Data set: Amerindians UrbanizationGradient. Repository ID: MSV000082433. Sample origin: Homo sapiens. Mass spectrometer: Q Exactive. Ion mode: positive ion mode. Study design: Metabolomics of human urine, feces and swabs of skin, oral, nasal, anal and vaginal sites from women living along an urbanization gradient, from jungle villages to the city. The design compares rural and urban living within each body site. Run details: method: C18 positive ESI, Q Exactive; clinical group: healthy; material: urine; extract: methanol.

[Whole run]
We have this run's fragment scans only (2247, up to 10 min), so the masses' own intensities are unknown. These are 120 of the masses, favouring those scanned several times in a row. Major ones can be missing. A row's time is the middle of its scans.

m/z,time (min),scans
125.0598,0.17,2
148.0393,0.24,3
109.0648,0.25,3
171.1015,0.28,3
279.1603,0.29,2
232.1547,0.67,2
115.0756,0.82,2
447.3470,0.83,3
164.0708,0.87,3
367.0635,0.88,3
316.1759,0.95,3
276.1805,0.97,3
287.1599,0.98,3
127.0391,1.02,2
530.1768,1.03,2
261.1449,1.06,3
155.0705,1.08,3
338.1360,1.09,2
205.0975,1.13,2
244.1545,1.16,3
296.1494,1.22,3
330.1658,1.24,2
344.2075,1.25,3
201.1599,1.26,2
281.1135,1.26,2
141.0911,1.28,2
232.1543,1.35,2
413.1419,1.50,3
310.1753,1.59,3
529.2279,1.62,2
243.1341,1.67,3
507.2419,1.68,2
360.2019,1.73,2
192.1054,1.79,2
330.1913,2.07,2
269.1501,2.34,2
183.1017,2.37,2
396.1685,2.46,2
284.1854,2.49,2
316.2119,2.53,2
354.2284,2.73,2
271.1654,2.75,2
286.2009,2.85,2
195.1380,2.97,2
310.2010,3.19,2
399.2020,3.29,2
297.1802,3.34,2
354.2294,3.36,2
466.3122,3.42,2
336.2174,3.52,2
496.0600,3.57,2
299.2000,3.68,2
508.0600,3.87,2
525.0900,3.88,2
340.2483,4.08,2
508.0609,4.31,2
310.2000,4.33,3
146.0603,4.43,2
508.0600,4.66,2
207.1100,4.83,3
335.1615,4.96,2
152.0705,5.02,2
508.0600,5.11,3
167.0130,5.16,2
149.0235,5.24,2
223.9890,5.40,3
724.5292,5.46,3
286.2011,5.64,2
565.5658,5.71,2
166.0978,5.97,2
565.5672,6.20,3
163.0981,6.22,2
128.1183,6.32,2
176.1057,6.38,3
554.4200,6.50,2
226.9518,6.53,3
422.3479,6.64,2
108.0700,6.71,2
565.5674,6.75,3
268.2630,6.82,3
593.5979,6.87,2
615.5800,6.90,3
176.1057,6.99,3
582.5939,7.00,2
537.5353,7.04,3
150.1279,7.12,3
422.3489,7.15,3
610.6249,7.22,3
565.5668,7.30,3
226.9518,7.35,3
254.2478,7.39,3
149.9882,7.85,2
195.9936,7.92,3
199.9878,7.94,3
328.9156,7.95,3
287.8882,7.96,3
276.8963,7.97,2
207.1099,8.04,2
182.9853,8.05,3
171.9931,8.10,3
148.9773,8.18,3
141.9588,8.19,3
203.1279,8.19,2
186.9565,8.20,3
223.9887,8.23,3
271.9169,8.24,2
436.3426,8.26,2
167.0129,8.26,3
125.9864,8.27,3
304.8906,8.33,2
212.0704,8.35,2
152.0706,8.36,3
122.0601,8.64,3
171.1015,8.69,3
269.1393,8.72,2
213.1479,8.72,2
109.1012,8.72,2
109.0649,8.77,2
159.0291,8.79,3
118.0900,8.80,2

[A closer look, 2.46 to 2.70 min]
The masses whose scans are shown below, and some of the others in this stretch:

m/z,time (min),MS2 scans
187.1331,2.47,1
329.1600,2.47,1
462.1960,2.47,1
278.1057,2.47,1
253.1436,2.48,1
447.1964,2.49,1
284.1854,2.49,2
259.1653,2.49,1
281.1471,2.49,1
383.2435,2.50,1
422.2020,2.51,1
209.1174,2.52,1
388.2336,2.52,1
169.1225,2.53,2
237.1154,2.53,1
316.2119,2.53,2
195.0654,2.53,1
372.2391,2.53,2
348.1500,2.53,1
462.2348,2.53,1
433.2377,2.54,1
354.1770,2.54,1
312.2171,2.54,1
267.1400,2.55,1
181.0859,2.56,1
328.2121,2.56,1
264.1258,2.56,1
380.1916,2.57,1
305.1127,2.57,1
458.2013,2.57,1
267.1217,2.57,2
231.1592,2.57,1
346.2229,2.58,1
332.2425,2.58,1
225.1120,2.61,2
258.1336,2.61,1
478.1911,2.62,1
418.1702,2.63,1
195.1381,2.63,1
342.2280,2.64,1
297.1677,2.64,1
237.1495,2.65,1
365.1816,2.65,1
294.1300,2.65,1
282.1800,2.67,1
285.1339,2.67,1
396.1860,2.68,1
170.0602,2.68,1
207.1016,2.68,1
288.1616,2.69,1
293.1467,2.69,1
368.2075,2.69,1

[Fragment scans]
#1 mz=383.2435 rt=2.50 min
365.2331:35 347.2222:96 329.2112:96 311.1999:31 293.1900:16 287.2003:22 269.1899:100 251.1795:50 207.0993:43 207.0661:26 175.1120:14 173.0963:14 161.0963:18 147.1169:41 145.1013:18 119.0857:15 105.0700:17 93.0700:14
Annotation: Ion formula C21H35O6+; adduct and structure open.
Assigned peaks:
365.2331 C21H33O5+ loss of H2O
347.2222 C21H31O4+ loss of 2 H2O
329.2112 C21H29O3+ loss of 3 H2O
311.1999 C21H27O2+
293.1900 C21H25O+
287.2003 C19H27O2+
269.1899 C19H25O+
251.1795 C19H23+
207.0661 C11H11O4+
175.1120 C12H15O+
173.0963 C12H13O+
161.0963 C11H13O+
147.1169 C11H15+
145.1013 C11H13+
119.0857 C9H11+
105.0700 C8H9+
93.0700 C7H9+

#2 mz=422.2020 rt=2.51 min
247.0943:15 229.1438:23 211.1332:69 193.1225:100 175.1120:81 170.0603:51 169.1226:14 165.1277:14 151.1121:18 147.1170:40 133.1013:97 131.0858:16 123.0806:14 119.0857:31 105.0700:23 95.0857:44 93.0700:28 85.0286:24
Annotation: Ion formula probably C18H32NO10+.
Assigned peaks:
229.1438 C12H21O4+
211.1332 C12H19O3+
193.1225 C12H17O2+
175.1120 C12H15O+
170.0603 C11H8NO+
169.1226 C10H17O2+
165.1277 C11H17O+
151.1121 C10H15O+
147.1170 C11H15+
133.1013 C10H13+
131.0858 C10H11+
123.0806 C8H11O+
119.0857 C9H11+
105.0700 C8H9+
95.0857 C7H11+
93.0700 C7H9+
85.0286 C4H5O2+

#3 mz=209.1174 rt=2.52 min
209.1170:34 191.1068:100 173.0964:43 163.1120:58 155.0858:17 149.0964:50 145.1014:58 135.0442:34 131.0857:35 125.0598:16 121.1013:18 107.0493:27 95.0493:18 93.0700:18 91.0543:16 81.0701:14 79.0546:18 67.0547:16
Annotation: [M+H-H2O]+ of C12H18O4; a weak lead is 12-hydroxyjasmonic acid, O=C(O)CC1CCC(=O)C1CC=CCCO or something close to it.
Assigned peaks:
209.1170 C12H17O3+ precursor
191.1068 C12H15O2+ loss of H2O
173.0964 C12H13O+ loss of 2 H2O
163.1120 C11H15O+ loss of CH2O2
155.0858 C12H11+ loss of 3 H2O
149.0964 C10H13O+ loss of C2H4O2
145.1014 C11H13+ loss of CH2O2 + H2O
135.0442 C8H7O2+ loss of C4H10O
131.0857 C10H11+ loss of C2H6O3
125.0598 C7H9O2+ loss of C5H8O
121.1013 C9H13+ loss of C3H4O3
107.0493 C7H7O+
95.0493 C6H7O+
93.0700 C7H9+
91.0543 C7H7+
81.0701 C6H9+
79.0546 C6H7+
67.0547 C5H7+
Possible structures for C12H18O4 [M+H-H2O]+ (probability):
12-hydroxyjasmonic acid, O=C(O)CC1CCC(=O)C1CC=CCCO 0.22
4'-hydroxyjasmonic acid, CC(O)C=CCC1C(=O)CCC1CC(=O)O 0.06
other 0.72

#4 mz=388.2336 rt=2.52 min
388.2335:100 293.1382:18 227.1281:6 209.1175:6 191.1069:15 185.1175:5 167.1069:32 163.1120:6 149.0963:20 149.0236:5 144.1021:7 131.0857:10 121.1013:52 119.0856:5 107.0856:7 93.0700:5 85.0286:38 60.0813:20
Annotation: Tentatively the lipid CAR 12:2;O3 (C19H33NO7, [M+H]+).
Assigned peaks:
388.2335 C19H34NO7+ precursor
293.1382 C16H21O5+
227.1281 C12H19O4+
209.1175 C12H17O3+
191.1069 C12H15O2+
185.1175 C10H17O3+
167.1069 C10H15O2+
163.1120 C11H15O+
149.0963 C10H13O+
149.0236 C8H5O3+
144.1021 C7H14NO2+
131.0857 C10H11+
121.1013 C9H13+
119.0856 C9H11+
107.0856 C8H11+
93.0700 C7H9+
85.0286 C4H5O2+
60.0813 C3H10N+

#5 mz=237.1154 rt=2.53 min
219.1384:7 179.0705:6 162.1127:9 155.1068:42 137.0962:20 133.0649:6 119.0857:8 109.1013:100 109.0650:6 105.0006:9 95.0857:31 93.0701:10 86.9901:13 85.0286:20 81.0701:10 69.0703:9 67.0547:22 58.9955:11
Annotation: C10H21O4S+; most likely C10H20O4S as [M+H]+. No structure assigned.
Assigned peaks:
155.1068 C9H15O2+
137.0962 C9H13O+
133.0649 C9H9O+
119.0857 C9H11+
109.1013 C8H13+
109.0650 C7H9O+
105.0006 C3H5O2S+
95.0857 C7H11+
93.0701 C7H9+
86.9901 C3H3OS+
85.0286 C4H5O2+
81.0701 C6H9+
69.0703 C5H9+
67.0547 C5H7+
58.9955 C2H3S+
Possible structures for C10H20O4S [M+H]+ (probability):
C[S+]([O-])CCCCCCC(O)CC(=O)O (in silico) 0.07
C[S+]([O-])CCCCCC(O)CCC(=O)O (in silico) 0.04
other 0.89

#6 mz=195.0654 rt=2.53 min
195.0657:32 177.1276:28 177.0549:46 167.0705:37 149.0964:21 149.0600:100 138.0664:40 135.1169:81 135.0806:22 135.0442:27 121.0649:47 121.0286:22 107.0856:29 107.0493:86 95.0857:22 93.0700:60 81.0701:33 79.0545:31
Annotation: Ion formula C10H11O4+; adduct and structure open.
Assigned peaks:
195.0657 C10H11O4+ precursor
177.0549 C10H9O3+ loss of H2O
167.0705 C9H11O3+ loss of CO
149.0600 C9H9O2+ loss of CH2O2
135.0442 C8H7O2+ loss of C2H4O2
121.0649 C8H9O+ loss of C2H2O3
121.0286 C7H5O2+ loss of C3H6O2
107.0856 C8H11+ loss of C2O4
107.0493 C7H7O+ loss of C3H4O3
95.0857 C7H11+ loss of C3O4
93.0700 C7H9+
81.0701 C6H9+
79.0545 C6H7+

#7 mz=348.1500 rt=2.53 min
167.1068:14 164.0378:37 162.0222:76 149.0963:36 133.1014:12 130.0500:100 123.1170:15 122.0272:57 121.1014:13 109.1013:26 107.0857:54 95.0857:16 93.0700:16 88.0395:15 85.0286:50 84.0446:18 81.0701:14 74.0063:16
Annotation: Fragments with one fitting formula: 133.1014 C10H13+, 130.0500 C5H8NO3+, 123.1170 C9H15+, 121.1014 C9H13+, 109.1013 C8H13+, 107.0857 C8H11+, 95.0857 C7H11+, 93.0700 C7H9+, 88.0395 C3H6NO2+, 85.0286 C4H5O2+, 84.0446 C4H6NO+, 81.0701 C6H9+.

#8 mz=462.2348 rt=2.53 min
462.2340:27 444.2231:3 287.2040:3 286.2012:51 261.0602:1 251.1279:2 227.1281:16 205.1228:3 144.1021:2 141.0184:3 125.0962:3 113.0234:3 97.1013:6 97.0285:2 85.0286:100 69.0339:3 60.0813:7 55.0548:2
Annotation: C21H36NO10+; most likely C21H35NO10 as [M+H]+. No structure assigned. Class: Fatty Acyls.
Assigned peaks:
462.2340 C21H36NO10+ precursor
286.2012 C15H28NO4+
227.1281 C12H19O4+
97.1013 C7H13+
85.0286 C4H5O2+
60.0813 C3H10N+

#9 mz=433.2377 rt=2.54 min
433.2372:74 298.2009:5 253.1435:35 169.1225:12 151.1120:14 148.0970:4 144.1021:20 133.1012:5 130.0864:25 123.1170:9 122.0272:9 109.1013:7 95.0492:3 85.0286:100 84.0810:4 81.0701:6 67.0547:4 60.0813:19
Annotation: C20H37N2O6S+; most likely C20H36N2O6S as [M+H]+. No structure assigned.
Assigned peaks:
433.2372 C20H37N2O6S+ precursor
298.2009 C16H28NO4+
253.1435 C14H21O4+
169.1225 C10H17O2+
151.1120 C10H15O+
144.1021 C7H14NO2+
133.1012 C10H13+
130.0864 C6H12NO2+
123.1170 C9H15+
122.0272 C3H8NO2S+
109.1013 C8H13+
85.0286 C4H5O2+
81.0701 C6H9+
67.0547 C5H7+
60.0813 C3H10N+
Possible structures for C20H36N2O6S [M+H]+ (probability):
CCCCCC=CC(CC(=O)OC(CC(=O)[O-])C[N+](C)(C)C)SCC(N)C(=O)O (in silico) 0.14
CCCCCC=CC(CC(=O)OC(CCC(=O)[O-])[N+](C)(C)C)SCC(N)C(=O)O (in silico) 0.03
other 0.83

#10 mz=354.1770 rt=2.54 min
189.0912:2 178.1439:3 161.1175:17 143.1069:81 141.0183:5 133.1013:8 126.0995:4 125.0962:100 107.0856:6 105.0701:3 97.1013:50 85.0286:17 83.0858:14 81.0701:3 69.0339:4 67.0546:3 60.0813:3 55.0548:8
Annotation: C14H28NO9+; most likely C14H24O9 as [M+NH4]+. No structure assigned.
Assigned peaks:
161.1175 C8H17O3+
143.1069 C8H15O2+
141.0183 C6H5O4+
133.1013 C10H13+
125.0962 C8H13O+
107.0856 C8H11+
97.1013 C7H13+
85.0286 C4H5O2+
83.0858 C6H11+
55.0548 C4H7+

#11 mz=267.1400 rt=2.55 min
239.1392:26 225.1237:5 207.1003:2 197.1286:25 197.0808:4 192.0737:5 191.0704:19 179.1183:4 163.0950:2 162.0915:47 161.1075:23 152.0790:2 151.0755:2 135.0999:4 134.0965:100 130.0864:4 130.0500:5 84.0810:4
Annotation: Unassigned.

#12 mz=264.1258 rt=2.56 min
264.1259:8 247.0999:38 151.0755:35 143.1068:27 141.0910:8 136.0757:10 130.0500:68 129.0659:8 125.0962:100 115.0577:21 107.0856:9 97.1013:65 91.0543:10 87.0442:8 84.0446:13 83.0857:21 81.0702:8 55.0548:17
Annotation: C11H22NO4S+; most likely C11H21NO4S as [M+H]+. No structure assigned. Class: Carboxylic acids and derivatives.
Assigned peaks:
264.1259 C11H22NO4S+ precursor
247.0999 C11H19O4S+ loss of NH3
151.0755 C9H11O2+
143.1068 C8H15O2+
141.0910 C8H13O2+
136.0757 C8H10NO+
130.0500 C5H8NO3+
125.0962 C8H13O+
115.0577 C6H11S+
107.0856 C8H11+
97.1013 C7H13+
91.0543 C7H7+
87.0442 C4H7O2+
84.0446 C4H6NO+
83.0857 C6H11+
81.0702 C6H9+
55.0548 C4H7+
Possible structures for C11H21NO4S [M+H]+ (probability):
CCCCCC(CC(=O)O)SCC(N)C(=O)O (in silico) 0.13
8-(2-amino-2-carboxyethyl)sulfanyloctanoic acid, NC(CSCCCCCCCC(=O)O)C(=O)O 0.10
other 0.77

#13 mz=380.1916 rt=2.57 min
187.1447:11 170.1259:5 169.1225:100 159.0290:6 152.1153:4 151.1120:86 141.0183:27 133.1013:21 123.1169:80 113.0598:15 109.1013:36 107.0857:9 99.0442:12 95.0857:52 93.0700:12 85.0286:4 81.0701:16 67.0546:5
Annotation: C16H30NO9+; most likely C16H26O9 as [M+NH4]+. No structure assigned.
Assigned peaks:
169.1225 C10H17O2+
159.0290 C6H7O5+
151.1120 C10H15O+
141.0183 C6H5O4+
133.1013 C10H13+
123.1169 C9H15+
113.0598 C6H9O2+
109.1013 C8H13+
107.0857 C8H11+
99.0442 C5H7O2+
95.0857 C7H11+
93.0700 C7H9+
85.0286 C4H5O2+
81.0701 C6H9+
67.0546 C5H7+

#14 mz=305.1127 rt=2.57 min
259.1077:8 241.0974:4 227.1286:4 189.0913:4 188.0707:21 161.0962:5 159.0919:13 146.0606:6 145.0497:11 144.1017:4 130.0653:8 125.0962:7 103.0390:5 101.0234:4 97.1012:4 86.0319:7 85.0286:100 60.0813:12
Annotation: Candidate ion formulas, none certain: C15H17N2O5+ 0.81. Top candidate: [M+H]+ of C15H16N2O5. Assuming C15H17N2O5+: peaks explained: 259.1077 C14H15N2O3+, 188.0707 C11H10NO2+, 161.0962 C11H13O+, 159.0919 C10H11N2+, 146.0606 C9H8NO+, 145.0497 C6H9O4+, 130.0653 C9H8N+, 125.0962 C8H13O+, 103.0390 C4H7O3+, 85.0286 C4H5O2+, 60.0813 C3H10N+.

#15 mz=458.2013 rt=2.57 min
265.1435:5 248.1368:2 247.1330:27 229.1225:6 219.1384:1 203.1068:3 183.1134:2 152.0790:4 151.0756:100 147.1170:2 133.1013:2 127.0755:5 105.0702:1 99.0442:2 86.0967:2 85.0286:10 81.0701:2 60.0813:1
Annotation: C21H32NO10+; most likely C21H28O10 as [M+NH4]+. No structure assigned. Class: Organooxygen compounds.
Assigned peaks:
265.1435 C15H21O4+
247.1330 C15H19O3+
229.1225 C15H17O2+
151.0756 C9H11O2+
127.0755 C7H11O2+
85.0286 C4H5O2+
Possible structures for C21H28O10 [M+NH4]+ (probability):
gamma-CEHC glucuronide, Cc1c(OC2OC(C(=O)O)C(O)C(O)C2O)cc2c(c1C)OC(C)(CCC(=O)O)CC2 0.45
other 0.55

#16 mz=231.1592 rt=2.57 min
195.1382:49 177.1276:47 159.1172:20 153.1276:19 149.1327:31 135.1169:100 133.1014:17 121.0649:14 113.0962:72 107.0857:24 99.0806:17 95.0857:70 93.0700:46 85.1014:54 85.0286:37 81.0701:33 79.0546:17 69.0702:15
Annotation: C12H23O4+; most likely C12H22O4 as [M+H]+. No structure assigned.
Assigned peaks:
195.1382 C12H19O2+ loss of 2 H2O
177.1276 C12H17O+ loss of 3 H2O
159.1172 C12H15+
153.1276 C10H17O+ loss of C2H6O3
149.1327 C11H17+
135.1169 C10H15+
133.1014 C10H13+
121.0649 C8H9O+
113.0962 C7H13O+
107.0857 C8H11+
99.0806 C6H11O+
95.0857 C7H11+
93.0700 C7H9+
85.1014 C6H13+
85.0286 C4H5O2+
81.0701 C6H9+
79.0546 C6H7+
69.0702 C5H9+

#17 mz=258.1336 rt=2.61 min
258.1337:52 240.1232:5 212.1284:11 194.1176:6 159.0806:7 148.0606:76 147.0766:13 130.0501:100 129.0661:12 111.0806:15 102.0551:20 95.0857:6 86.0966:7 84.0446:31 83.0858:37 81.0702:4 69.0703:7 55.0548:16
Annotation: [M+H]+ of C12H19NO5; a weak lead is 2-[[(E)-hept-2-enoyl]amino]pentanedioic acid, CCCCC=CC(=O)NC(CCC(=O)O)C(=O)O or something close to it. Class: Carboxylic acids and derivatives.
Assigned peaks:
258.1337 C12H20NO5+ precursor
240.1232 C12H18NO4+ loss of H2O
212.1284 C11H18NO3+ loss of CH2O2
194.1176 C11H16NO2+ loss of CH2O2 + H2O
159.0806 C11H11O+
148.0606 C5H10NO4+
130.0501 C5H8NO3+
111.0806 C7H11O+
102.0551 C4H8NO2+
95.0857 C7H11+
86.0966 C5H12N+
84.0446 C4H6NO+
83.0858 C6H11+
81.0702 C6H9+
69.0703 C5H9+
55.0548 C4H7+
Possible structures for C12H19NO5 [M+H]+ (probability):
2-[[(E)-hept-2-enoyl]amino]pentanedioic acid, CCCCC=CC(=O)NC(CCC(=O)O)C(=O)O 0.41
2-(cyclohexanecarbonylamino)pentanedioic acid, O=C(O)CCC(NC(=O)C1CCCCC1)C(=O)O 0.05
other 0.54

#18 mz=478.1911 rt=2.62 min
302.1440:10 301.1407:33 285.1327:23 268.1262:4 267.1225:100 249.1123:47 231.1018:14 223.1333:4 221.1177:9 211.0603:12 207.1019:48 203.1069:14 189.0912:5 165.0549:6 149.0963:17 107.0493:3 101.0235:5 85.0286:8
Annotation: C20H32NO12+; most likely C20H28O12 as [M+NH4]+. No structure assigned.
Assigned peaks:
285.1327 C14H21O6+
267.1225 C14H19O5+
249.1123 C14H17O4+
231.1018 C14H15O3+
221.1177 C13H17O3+
211.0603 C10H11O5+
207.1019 C12H15O3+
203.1069 C13H15O2+
189.0912 C12H13O2+
165.0549 C9H9O3+
149.0963 C10H13O+
101.0235 C4H5O3+
85.0286 C4H5O2+

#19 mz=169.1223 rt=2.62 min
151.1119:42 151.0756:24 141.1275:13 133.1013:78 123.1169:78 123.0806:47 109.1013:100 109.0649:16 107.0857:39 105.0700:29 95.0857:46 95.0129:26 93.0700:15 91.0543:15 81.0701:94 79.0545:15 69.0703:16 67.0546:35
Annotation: Ion formula C10H17O2+; adduct and structure open. Class: Lactones. Possibly formed in the source.
Assigned peaks:
151.1119 C10H15O+ loss of H2O
141.1275 C9H17O+ loss of CO
133.1013 C10H13+ loss of 2 H2O
123.1169 C9H15+ loss of CH2O2
123.0806 C8H11O+ loss of C2H6O
109.1013 C8H13+ loss of C2H4O2
109.0649 C7H9O+ loss of C3H8O
107.0857 C8H11+ loss of C2H6O2
105.0700 C8H9+
95.0857 C7H11+ loss of C3H6O2
93.0700 C7H9+ loss of C3H8O2
91.0543 C7H7+
81.0701 C6H9+ loss of C4H8O2
79.0545 C6H7+ loss of C4H10O2
69.0703 C5H9+
67.0546 C5H7+

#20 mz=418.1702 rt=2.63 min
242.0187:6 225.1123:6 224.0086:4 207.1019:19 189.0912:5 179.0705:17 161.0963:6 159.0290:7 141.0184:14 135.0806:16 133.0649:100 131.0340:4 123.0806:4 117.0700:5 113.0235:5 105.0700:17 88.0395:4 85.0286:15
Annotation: C18H28NO10+; most likely C18H24O10 as [M+NH4]+. No structure assigned. Class: Organooxygen compounds.
Assigned peaks:
225.1123 C12H17O4+
207.1019 C12H15O3+
189.0912 C12H13O2+
179.0705 C10H11O3+
161.0963 C11H13O+
159.0290 C6H7O5+
141.0184 C6H5O4+
135.0806 C9H11O+
133.0649 C9H9O+
131.0340 C5H7O4+
117.0700 C9H9+
113.0235 C5H5O3+
105.0700 C8H9+
85.0286 C4H5O2+

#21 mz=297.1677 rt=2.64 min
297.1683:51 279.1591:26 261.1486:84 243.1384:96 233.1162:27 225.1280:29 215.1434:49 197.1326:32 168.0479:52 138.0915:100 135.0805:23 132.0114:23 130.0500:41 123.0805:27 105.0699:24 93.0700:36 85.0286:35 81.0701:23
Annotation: Fragments with one fitting formula: 138.0915 C8H12NO+, 105.0699 C8H9+, 93.0700 C7H9+, 85.0286 C4H5O2+, 81.0701 C6H9+.

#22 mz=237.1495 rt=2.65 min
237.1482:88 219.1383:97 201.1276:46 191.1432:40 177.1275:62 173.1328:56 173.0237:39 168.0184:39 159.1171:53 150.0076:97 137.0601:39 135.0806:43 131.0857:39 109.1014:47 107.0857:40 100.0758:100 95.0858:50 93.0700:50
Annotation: C14H21O3+; most likely C14H20O3 as [M+H]+. No structure assigned.
Assigned peaks:
237.1482 C14H21O3+ precursor
219.1383 C14H19O2+ loss of H2O
201.1276 C14H17O+ loss of 2 H2O
191.1432 C13H19O+ loss of CH2O2
177.1275 C12H17O+ loss of C2H4O2
173.1328 C13H17+ loss of CH2O2 + H2O
159.1171 C12H15+ loss of C2H6O3
137.0601 C8H9O2+
135.0806 C9H11O+
131.0857 C10H11+
109.1014 C8H13+
107.0857 C8H11+
95.0858 C7H11+
93.0700 C7H9+
Possible structures for C14H20O3 [M+H]+ (probability):
CC(=O)C=C(C)C12OOC(C=C1C)CC2(C)C 0.10
other 0.90

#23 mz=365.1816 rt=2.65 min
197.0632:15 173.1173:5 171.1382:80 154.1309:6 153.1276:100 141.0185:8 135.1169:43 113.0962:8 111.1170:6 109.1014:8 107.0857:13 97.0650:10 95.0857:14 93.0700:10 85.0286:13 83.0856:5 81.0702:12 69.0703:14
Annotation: C16H29O9+; most likely C16H28O9 as [M+H]+. No structure assigned.
Assigned peaks:
173.1173 C9H17O3+
171.1382 C10H19O2+
153.1276 C10H17O+
141.0185 C6H5O4+
135.1169 C10H15+
113.0962 C7H13O+
111.1170 C8H15+
109.1014 C8H13+
107.0857 C8H11+
97.0650 C6H9O+
95.0857 C7H11+
93.0700 C7H9+
85.0286 C4H5O2+
83.0856 C6H11+
81.0702 C6H9+
69.0703 C5H9+

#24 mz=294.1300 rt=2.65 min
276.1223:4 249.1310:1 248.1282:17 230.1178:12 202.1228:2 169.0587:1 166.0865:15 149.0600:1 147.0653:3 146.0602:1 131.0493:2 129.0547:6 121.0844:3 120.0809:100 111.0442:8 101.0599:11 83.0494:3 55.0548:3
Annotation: Candidate ion formulas, none certain: C10H20N3O7+ 0.87. Top candidate: [M+H]+ of C10H19N3O7. Assuming C10H20N3O7+: assigned product ions: 166.0865 C9H12NO2+, 129.0547 C6H9O3+, 120.0809 C8H10N+, 111.0442 C6H7O2+, 101.0599 C5H9O2+.

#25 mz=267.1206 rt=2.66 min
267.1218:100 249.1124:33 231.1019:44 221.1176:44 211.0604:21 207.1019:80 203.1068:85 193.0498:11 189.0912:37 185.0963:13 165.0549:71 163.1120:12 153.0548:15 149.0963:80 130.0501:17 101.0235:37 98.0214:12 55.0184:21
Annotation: Ion formula C12H20NaO5+; adduct and structure open. Another ion of the same compound would help confirm this.
Assigned peaks:
267.1218 C12H20NaO5+ precursor
207.1019 C12H15O3+
189.0912 C12H13O2+
165.0549 C9H9O3+
163.1120 C11H15O+
153.0548 C8H9O3+
149.0963 C10H13O+
101.0235 C4H5O3+
55.0184 C3H3O+

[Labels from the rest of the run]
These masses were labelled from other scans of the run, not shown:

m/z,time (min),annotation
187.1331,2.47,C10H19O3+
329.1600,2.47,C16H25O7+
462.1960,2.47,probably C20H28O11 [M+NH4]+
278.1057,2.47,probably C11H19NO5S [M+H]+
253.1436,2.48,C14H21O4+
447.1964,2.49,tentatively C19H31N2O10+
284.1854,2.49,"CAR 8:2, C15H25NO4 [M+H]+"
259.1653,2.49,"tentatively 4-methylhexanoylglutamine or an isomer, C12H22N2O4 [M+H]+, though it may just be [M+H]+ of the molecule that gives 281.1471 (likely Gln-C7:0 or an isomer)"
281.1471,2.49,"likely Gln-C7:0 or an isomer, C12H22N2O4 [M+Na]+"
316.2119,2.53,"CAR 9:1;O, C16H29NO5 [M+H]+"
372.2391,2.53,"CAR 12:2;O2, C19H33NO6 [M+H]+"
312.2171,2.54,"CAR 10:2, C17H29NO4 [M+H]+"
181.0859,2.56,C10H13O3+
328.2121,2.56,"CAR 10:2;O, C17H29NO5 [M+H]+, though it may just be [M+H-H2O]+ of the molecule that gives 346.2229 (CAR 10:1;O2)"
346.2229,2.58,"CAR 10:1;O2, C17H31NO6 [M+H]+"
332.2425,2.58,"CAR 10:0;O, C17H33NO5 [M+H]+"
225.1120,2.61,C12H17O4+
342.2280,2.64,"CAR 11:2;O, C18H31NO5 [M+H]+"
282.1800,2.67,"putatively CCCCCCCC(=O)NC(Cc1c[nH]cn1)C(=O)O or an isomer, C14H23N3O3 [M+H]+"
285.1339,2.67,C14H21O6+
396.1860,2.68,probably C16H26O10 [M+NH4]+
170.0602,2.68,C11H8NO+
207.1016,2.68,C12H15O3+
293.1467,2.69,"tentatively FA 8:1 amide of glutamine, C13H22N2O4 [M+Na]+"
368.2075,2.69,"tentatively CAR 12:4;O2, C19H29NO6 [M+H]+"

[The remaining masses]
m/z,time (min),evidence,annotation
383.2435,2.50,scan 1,C21H35O6+
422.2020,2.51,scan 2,tentatively C18H32NO10+
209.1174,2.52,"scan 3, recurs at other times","tentatively 12-hydroxyjasmonic acid or an isomer, C12H18O4 [M+H-H2O]+ (perhaps background, or a peak's tail)"
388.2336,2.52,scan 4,"tentatively CAR 12:2;O3, C19H33NO7 [M+H]+"
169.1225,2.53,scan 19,C10H17O2+
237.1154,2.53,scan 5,probably C10H20O4S [M+H]+
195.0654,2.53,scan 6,C10H11O4+
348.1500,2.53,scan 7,no label
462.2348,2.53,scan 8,probably C21H35NO10 [M+H]+
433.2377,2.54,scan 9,probably C20H36N2O6S [M+H]+
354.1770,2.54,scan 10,probably C14H24O9 [M+NH4]+
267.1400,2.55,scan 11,no label
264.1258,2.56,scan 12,probably C11H21NO4S [M+H]+
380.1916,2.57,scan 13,probably C16H26O9 [M+NH4]+
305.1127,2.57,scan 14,no label
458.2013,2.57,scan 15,probably C21H28O10 [M+NH4]+
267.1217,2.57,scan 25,probably C12H20NaO5+
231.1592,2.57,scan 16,probably C12H22O4 [M+H]+
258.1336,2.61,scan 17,"tentatively 2-[[(E)-hept-2-enoyl]amino]pentanedioic acid or an isomer, C12H19NO5 [M+H]+"
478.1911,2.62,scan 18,probably C20H28O12 [M+NH4]+
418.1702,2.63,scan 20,probably C18H24O10 [M+NH4]+
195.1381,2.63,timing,probably [M+H-2H2O]+ of the molecule that gives 231.1592 (C12H22O4)
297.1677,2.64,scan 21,no label
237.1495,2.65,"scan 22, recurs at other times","probably C14H20O3 [M+H]+ (perhaps background, or a peak's tail)"
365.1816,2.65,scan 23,probably C16H28O9 [M+H]+
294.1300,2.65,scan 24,no label
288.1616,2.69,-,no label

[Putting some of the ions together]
- At 2.57 min, 2 masses probably come from one molecule, C12H22O4: 231.1592 [M+H]+ and 195.1381 [M+H-2H2O]+.